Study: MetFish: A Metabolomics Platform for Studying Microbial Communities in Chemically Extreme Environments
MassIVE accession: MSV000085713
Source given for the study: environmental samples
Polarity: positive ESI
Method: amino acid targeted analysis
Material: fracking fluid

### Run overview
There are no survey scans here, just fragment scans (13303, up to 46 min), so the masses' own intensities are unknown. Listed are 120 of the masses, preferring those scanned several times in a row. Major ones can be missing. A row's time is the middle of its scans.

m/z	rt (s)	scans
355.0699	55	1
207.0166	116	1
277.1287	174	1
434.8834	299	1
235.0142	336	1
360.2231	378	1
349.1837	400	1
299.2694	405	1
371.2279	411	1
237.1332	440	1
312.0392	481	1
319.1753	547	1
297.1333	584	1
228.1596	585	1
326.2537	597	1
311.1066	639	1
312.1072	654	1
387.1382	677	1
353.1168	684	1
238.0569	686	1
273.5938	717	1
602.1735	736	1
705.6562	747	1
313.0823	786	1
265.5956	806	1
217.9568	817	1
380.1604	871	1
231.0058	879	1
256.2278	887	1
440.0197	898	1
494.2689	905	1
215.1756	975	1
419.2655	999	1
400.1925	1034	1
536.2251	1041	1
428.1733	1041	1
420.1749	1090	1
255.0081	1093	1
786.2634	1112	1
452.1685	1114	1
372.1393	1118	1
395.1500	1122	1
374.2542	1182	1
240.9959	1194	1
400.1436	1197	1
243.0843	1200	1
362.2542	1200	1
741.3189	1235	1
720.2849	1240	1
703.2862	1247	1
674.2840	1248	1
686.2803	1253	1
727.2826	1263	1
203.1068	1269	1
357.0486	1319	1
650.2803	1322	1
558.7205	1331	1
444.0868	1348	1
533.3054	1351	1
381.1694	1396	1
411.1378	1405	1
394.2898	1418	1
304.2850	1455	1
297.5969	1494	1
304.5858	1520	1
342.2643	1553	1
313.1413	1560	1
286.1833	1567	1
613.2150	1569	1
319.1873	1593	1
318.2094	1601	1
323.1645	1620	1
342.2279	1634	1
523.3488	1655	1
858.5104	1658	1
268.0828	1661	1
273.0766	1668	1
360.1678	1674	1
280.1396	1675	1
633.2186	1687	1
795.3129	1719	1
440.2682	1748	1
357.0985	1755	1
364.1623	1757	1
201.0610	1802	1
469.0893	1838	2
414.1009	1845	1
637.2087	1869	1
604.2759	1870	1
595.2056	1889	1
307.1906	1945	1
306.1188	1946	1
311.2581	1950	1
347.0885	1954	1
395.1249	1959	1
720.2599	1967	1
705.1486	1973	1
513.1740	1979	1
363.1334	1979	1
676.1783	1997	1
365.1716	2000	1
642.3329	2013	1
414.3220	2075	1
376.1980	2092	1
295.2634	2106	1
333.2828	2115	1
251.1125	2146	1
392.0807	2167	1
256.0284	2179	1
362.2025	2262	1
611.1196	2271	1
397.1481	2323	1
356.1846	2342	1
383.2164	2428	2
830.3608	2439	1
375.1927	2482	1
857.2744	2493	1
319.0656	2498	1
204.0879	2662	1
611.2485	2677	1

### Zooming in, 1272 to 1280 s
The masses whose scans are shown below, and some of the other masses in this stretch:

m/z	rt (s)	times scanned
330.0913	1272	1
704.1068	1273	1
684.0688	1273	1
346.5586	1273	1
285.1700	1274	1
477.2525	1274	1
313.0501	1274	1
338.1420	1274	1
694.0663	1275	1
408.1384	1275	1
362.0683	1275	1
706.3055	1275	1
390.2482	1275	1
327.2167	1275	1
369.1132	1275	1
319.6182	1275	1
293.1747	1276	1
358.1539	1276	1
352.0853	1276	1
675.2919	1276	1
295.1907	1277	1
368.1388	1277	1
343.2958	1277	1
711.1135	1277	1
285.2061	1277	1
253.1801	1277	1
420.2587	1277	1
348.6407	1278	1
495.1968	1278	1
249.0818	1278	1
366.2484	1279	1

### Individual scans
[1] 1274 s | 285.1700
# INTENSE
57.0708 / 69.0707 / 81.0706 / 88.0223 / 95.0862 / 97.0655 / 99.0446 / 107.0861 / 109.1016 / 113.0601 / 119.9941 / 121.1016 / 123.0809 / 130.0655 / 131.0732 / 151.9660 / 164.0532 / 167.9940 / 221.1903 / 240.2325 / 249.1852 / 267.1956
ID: Best ion formula, uncertain: C15H25O5+. Estimated probability 0.81.
Assigned peaks: 123.0809: C8H11O+ (loss of C7H14O4) | 121.1016: C9H13+ (loss of C6H12O5) | 113.0601: C6H9O2+ (loss of C9H16O3) | 109.1016: C8H13+ (loss of C7H12O5) | 107.0861: C8H11+ (loss of C7H14O5) | 99.0446: C5H7O2+ (loss of C10H18O3) | 97.0655: C6H9O+ (loss of C9H16O4) | 95.0862: C7H11+ (loss of C8H14O5) | 81.0706: C6H9+ | 69.0707: C5H9+ | 57.0708: C4H9+

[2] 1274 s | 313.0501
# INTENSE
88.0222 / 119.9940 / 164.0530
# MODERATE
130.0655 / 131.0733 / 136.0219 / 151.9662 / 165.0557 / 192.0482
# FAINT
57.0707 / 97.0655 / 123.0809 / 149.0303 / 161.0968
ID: Best ion formula, uncertain: C13H17N2OS3+. Estimated probability 0.51.
Assigned peaks: 192.0482: C10H10NOS+ (loss of C3H7NS2) | 164.0530: C9H10NS+ (loss of C4H7NOS2) | 136.0219: C7H6NS+ (loss of C6H11NOS2) | 131.0733: C9H9N+• | 130.0655: C9H8N+ (loss of C4H9NOS3) | 123.0809: C8H11O+ (loss of C5H6N2S3) | 119.9940: C3H6NS2+ (loss of C10H11NOS) | 88.0222: C3H6NS+

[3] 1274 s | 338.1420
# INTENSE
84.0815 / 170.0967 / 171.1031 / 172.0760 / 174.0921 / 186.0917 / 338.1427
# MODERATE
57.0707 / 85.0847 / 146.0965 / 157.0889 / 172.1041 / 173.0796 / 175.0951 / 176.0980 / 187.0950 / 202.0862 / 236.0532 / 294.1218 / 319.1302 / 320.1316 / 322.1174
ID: Best ion formula, uncertain: C17H24NO4S+. Estimated probability 0.56.
Assigned peaks: 338.1427: precursor | 236.0532: C15H10NS+ | 186.0917: C12H12NO+ (loss of C5H12O3S) | 172.0760: C11H10NO+ (loss of C6H14O3S) | 157.0889: C11H11N+• | 146.0965: C10H12N+ (loss of C7H12O4S) | 84.0815: C5H10N+ | 57.0707: C4H9+

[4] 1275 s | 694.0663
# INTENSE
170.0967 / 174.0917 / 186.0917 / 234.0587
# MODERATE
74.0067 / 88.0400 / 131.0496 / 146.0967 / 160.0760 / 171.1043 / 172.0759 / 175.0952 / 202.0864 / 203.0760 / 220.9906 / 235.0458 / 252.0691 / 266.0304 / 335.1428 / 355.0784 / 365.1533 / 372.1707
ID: By mass alone: 146.0967 C10H12N+, 88.0400 C3H6NO2+. No formula scored well. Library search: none.

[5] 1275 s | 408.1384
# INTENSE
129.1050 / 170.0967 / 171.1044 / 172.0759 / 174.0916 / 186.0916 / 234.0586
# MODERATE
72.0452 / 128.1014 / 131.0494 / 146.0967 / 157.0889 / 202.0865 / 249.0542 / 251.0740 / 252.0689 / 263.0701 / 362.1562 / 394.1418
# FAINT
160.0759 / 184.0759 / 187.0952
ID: Tentatively Cc1noc(NS(=O)(=O)c2cccc3c(N(C)C)cccc23)c1-c1ccccc1 or a related isomer (C22H21N3O3S, [M+H]+). Estimated probability 0.50. Class: Naphthalenes.
Assigned peaks: 234.0586: C12H12NO2S+ (loss of C10H10N2O) | 202.0865: C12H12NO2+ | 186.0916: C12H12NO+ | 172.0759: C11H10NO+ | 160.0759: C10H10NO+ | 157.0889: C11H11N+• | 146.0967: C10H12N+ | 131.0494: C9H7O+ | 72.0452: C3H6NO+

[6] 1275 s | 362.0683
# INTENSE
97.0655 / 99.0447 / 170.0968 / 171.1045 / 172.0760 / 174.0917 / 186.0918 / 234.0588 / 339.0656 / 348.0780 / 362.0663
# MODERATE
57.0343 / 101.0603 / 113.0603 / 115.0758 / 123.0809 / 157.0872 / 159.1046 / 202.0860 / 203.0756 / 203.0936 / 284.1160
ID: By mass alone: 157.0872 C8H13O3+, 123.0809 C8H11O+, 115.0758 C6H11O2+, 113.0603 C6H9O2+, 101.0603 C5H9O2+, 99.0447 C5H7O2+, 97.0655 C6H9O+, 57.0343 C3H5O+. No formula scored well. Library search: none.

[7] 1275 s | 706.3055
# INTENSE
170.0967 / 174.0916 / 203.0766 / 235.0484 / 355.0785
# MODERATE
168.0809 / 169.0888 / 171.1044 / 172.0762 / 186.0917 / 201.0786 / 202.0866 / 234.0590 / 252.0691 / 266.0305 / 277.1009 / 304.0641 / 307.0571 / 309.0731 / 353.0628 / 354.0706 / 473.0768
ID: No formula scored well. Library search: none.

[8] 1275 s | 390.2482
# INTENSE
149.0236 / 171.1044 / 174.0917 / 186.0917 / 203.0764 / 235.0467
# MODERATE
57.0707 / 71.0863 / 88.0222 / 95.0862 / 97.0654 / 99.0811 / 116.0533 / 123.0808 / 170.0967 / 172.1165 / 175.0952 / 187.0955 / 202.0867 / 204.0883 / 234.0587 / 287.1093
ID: Best ion formula, uncertain: C19H36NO7+. The call may need more than this one scan. Estimated probability 0.58.
Assigned peaks: 204.0883: C8H14NO5+ (loss of C11H22O2) | 202.0867: C12H12NO2+ | 186.0917: C12H12NO+ | 149.0236: C8H5O3+ | 123.0808: C8H11O+ | 99.0811: C6H11O+ | 97.0654: C6H9O+ | 95.0862: C7H11+ | 71.0863: C5H11+ | 57.0707: C4H9+

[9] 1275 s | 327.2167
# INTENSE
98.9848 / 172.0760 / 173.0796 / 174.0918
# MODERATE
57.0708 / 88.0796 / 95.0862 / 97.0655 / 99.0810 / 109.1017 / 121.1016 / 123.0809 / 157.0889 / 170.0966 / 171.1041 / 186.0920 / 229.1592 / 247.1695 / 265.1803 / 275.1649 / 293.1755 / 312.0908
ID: By mass alone: 123.0809 C8H11O+, 121.1016 C9H13+, 109.1017 C8H13+, 99.0810 C6H11O+, 97.0655 C6H9O+, 95.0862 C7H11+, 57.0708 C4H9+. No formula scored well. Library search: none.

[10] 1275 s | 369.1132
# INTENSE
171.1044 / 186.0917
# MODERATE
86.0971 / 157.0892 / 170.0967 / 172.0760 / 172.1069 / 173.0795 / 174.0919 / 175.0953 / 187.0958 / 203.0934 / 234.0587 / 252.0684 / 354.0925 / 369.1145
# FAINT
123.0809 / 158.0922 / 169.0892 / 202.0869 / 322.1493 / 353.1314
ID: By mass alone: 86.0971 C5H12N+. No formula scored well. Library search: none.

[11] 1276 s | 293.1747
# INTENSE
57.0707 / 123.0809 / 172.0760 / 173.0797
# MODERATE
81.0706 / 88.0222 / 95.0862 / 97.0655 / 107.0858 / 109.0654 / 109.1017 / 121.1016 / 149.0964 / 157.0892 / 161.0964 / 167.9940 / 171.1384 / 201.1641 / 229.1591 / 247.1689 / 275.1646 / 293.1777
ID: Composition C17H25O4+; not identified further. Estimated probability 0.92.
Assigned peaks: 293.1777: precursor | 275.1646: C17H23O3+ (loss of H2O) | 229.1591: C16H21O+ (loss of CH2O2 + H2O) | 201.1641: C15H21+ (loss of C2H4O4) | 171.1384: C10H19O2+ (loss of C7H6O2) | 161.0964: C11H13O+ (loss of C6H12O3) | 149.0964: C10H13O+ (loss of C7H12O3) | 123.0809: C8H11O+ (loss of C9H14O3) | 121.1016: C9H13+ (loss of C8H12O4) | 109.1017: C8H13+ (loss of C9H12O4) | 109.0654: C7H9O+ (loss of C10H16O3) | 107.0858: C8H11+ (loss of C9H14O4) | 97.0655: C6H9O+ (loss of C11H16O3) | 95.0862: C7H11+ (loss of C10H14O4) | 81.0706: C6H9+ | 57.0707: C4H9+

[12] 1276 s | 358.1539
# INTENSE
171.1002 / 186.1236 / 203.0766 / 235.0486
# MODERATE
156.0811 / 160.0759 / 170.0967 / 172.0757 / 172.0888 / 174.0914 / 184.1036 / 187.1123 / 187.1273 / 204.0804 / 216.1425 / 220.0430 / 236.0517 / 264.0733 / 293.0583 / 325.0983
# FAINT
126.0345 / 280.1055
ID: By mass alone: 156.0811 C11H10N+. No formula scored well. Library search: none.

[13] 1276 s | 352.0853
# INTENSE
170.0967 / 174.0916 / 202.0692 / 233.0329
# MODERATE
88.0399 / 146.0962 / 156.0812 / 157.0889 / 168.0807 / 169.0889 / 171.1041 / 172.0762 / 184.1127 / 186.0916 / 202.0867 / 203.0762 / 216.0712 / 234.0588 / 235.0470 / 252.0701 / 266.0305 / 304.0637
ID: By mass alone: 156.0812 C11H10N+, 88.0399 C3H6NO2+. No formula scored well. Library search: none.

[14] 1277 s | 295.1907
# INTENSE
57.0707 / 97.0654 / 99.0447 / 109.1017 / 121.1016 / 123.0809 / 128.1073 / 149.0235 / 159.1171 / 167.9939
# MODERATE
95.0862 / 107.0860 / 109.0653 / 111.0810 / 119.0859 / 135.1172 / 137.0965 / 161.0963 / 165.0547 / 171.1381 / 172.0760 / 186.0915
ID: By mass alone: 159.1171 C12H15+, 135.1172 C10H15+, 123.0809 C8H11O+, 121.1016 C9H13+, 119.0859 C9H11+, 111.0810 C7H11O+, 109.1017 C8H13+, 109.0653 C7H9O+, 107.0860 C8H11+, 99.0447 C5H7O2+, 97.0654 C6H9O+, 95.0862 C7H11+, 57.0707 C4H9+. No formula scored well. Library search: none.

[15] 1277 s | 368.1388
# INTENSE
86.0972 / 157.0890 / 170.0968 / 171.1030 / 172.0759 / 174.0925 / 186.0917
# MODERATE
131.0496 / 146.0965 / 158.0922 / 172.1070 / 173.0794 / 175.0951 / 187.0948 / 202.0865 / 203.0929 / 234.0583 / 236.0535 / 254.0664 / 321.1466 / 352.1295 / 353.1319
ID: By mass alone: 86.0972 C5H12N+. Possible markers: 86.0972 (leucine or isoleucine immonium). No formula scored well. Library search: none.

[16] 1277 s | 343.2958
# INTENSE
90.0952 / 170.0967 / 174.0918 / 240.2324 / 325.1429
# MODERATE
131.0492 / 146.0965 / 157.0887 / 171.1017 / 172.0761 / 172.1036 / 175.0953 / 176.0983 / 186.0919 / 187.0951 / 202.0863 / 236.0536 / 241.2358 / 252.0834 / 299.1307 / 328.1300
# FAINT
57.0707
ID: Best ion formula, uncertain: C19H39N2O3+.

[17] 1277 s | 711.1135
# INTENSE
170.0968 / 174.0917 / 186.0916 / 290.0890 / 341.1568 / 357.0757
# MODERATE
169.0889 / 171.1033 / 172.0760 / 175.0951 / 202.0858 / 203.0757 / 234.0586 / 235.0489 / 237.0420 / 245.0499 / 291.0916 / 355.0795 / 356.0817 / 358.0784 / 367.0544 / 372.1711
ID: No formula scored well. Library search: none.

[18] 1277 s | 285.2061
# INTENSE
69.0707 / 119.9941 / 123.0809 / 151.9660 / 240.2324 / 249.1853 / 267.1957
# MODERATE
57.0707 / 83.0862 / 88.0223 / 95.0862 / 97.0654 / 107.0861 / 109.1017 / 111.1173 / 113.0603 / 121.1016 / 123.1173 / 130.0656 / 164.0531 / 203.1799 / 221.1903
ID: Composition C16H29O4+; not identified further. This ion alone may not settle the call. Estimated probability 0.95.
Assigned peaks: 267.1957: C16H27O3+ (loss of H2O) | 249.1853: C16H25O2+ (loss of 2 H2O) | 221.1903: C15H25O+ (loss of CH2O2 + H2O) | 203.1799: C15H23+ | 123.1173: C9H15+ (loss of C7H14O4) | 123.0809: C8H11O+ (loss of C8H18O3) | 121.1016: C9H13+ (loss of C7H16O4) | 113.0603: C6H9O2+ (loss of C10H20O2) | 111.1173: C8H15+ (loss of C8H14O4) | 109.1017: C8H13+ (loss of C8H16O4) | 107.0861: C8H11+ (loss of C8H18O4) | 97.0654: C6H9O+ (loss of C10H20O3) | 95.0862: C7H11+ (loss of C9H18O4) | 83.0862: C6H11+ | 69.0707: C5H9+ | 57.0707: C4H9+

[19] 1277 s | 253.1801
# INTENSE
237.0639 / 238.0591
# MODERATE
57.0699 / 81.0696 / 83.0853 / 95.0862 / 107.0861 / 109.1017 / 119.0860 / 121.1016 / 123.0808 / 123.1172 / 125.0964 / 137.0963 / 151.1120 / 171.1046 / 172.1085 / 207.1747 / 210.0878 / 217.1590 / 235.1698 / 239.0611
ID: Likely formula C15H24O3 ([M+H]+, ion C15H25O3+).

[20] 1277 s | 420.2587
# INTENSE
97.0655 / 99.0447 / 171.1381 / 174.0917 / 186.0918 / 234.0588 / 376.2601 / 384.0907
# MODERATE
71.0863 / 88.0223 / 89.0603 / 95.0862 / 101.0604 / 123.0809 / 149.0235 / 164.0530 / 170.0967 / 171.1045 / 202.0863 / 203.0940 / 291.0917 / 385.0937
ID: By mass alone: 123.0809 C8H11O+, 101.0604 C5H9O2+, 99.0447 C5H7O2+, 97.0655 C6H9O+, 95.0862 C7H11+, 89.0603 C4H9O2+, 71.0863 C5H11+. Possible markers: 89.0603 (polyethylene glycol unit). No formula scored well. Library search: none.

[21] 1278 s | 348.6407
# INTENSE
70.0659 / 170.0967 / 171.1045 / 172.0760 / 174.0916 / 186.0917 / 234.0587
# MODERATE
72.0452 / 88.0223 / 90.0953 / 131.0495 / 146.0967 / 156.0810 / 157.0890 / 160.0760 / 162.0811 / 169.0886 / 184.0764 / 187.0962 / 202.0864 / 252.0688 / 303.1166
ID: By mass alone: 146.0967 C10H12N+, 72.0452 C3H6NO+, 70.0659 C4H8N+. Possible markers: 70.0659 (proline immonium). No formula scored well. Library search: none.

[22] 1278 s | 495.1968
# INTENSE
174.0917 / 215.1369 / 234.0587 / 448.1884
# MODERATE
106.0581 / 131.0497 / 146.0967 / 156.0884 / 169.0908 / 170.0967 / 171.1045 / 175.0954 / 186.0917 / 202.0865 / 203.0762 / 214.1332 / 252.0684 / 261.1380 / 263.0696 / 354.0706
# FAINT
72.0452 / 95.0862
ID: By mass alone: 146.0967 C10H12N+. No formula scored well. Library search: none.

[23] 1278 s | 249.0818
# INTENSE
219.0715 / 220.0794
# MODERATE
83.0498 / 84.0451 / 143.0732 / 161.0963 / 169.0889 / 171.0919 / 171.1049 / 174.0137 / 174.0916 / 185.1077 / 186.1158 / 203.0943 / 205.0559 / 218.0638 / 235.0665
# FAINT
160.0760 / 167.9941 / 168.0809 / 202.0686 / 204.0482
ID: Mass differences fit CH2O to 219.0715. By mass alone: 84.0451 C4H6NO+, 83.0498 C5H7O+. Tentative formulas, best first: C11H13N4OS+ 0.13. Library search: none.

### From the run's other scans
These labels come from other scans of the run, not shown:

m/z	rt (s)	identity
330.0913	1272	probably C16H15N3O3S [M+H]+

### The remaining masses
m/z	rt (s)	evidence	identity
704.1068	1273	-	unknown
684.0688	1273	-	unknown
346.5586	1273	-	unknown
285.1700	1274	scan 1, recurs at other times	tentatively C15H25O5+ (perhaps background, or a peak's tail)
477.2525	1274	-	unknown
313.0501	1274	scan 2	tentatively C13H17N2OS3+
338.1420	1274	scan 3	tentatively C17H24NO4S+
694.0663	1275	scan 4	unknown
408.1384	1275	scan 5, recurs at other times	tentatively Cc1noc(NS(=O)(=O)c2cccc3c(N(C)C)cccc23)c1-c1ccccc1 or an isomer, C22H21N3O3S [M+H]+ (perhaps background, or a peak's tail)
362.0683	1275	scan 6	unknown
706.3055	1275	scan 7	unknown
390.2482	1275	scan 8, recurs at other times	tentatively C19H36NO7+ (perhaps background, or a peak's tail)
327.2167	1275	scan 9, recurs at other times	unknown (perhaps background, or a peak's tail)
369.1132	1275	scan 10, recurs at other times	unknown (perhaps background, or a peak's tail)
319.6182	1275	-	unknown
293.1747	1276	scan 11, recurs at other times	C17H25O4+ (perhaps background, or a peak's tail)
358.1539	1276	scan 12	unknown
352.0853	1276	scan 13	unknown
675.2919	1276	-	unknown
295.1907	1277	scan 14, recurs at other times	unknown (perhaps background, or a peak's tail)
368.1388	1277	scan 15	unknown
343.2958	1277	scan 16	tentatively C19H39N2O3+
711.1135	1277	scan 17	unknown
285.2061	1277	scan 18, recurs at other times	probably C16H29O4+ (perhaps background, or a peak's tail)
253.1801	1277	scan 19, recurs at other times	probably C15H24O3 [M+H]+ (perhaps background, or a peak's tail)
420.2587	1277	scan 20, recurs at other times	unknown (perhaps background, or a peak's tail)
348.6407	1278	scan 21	unknown
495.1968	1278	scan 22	unknown
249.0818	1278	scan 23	unknown
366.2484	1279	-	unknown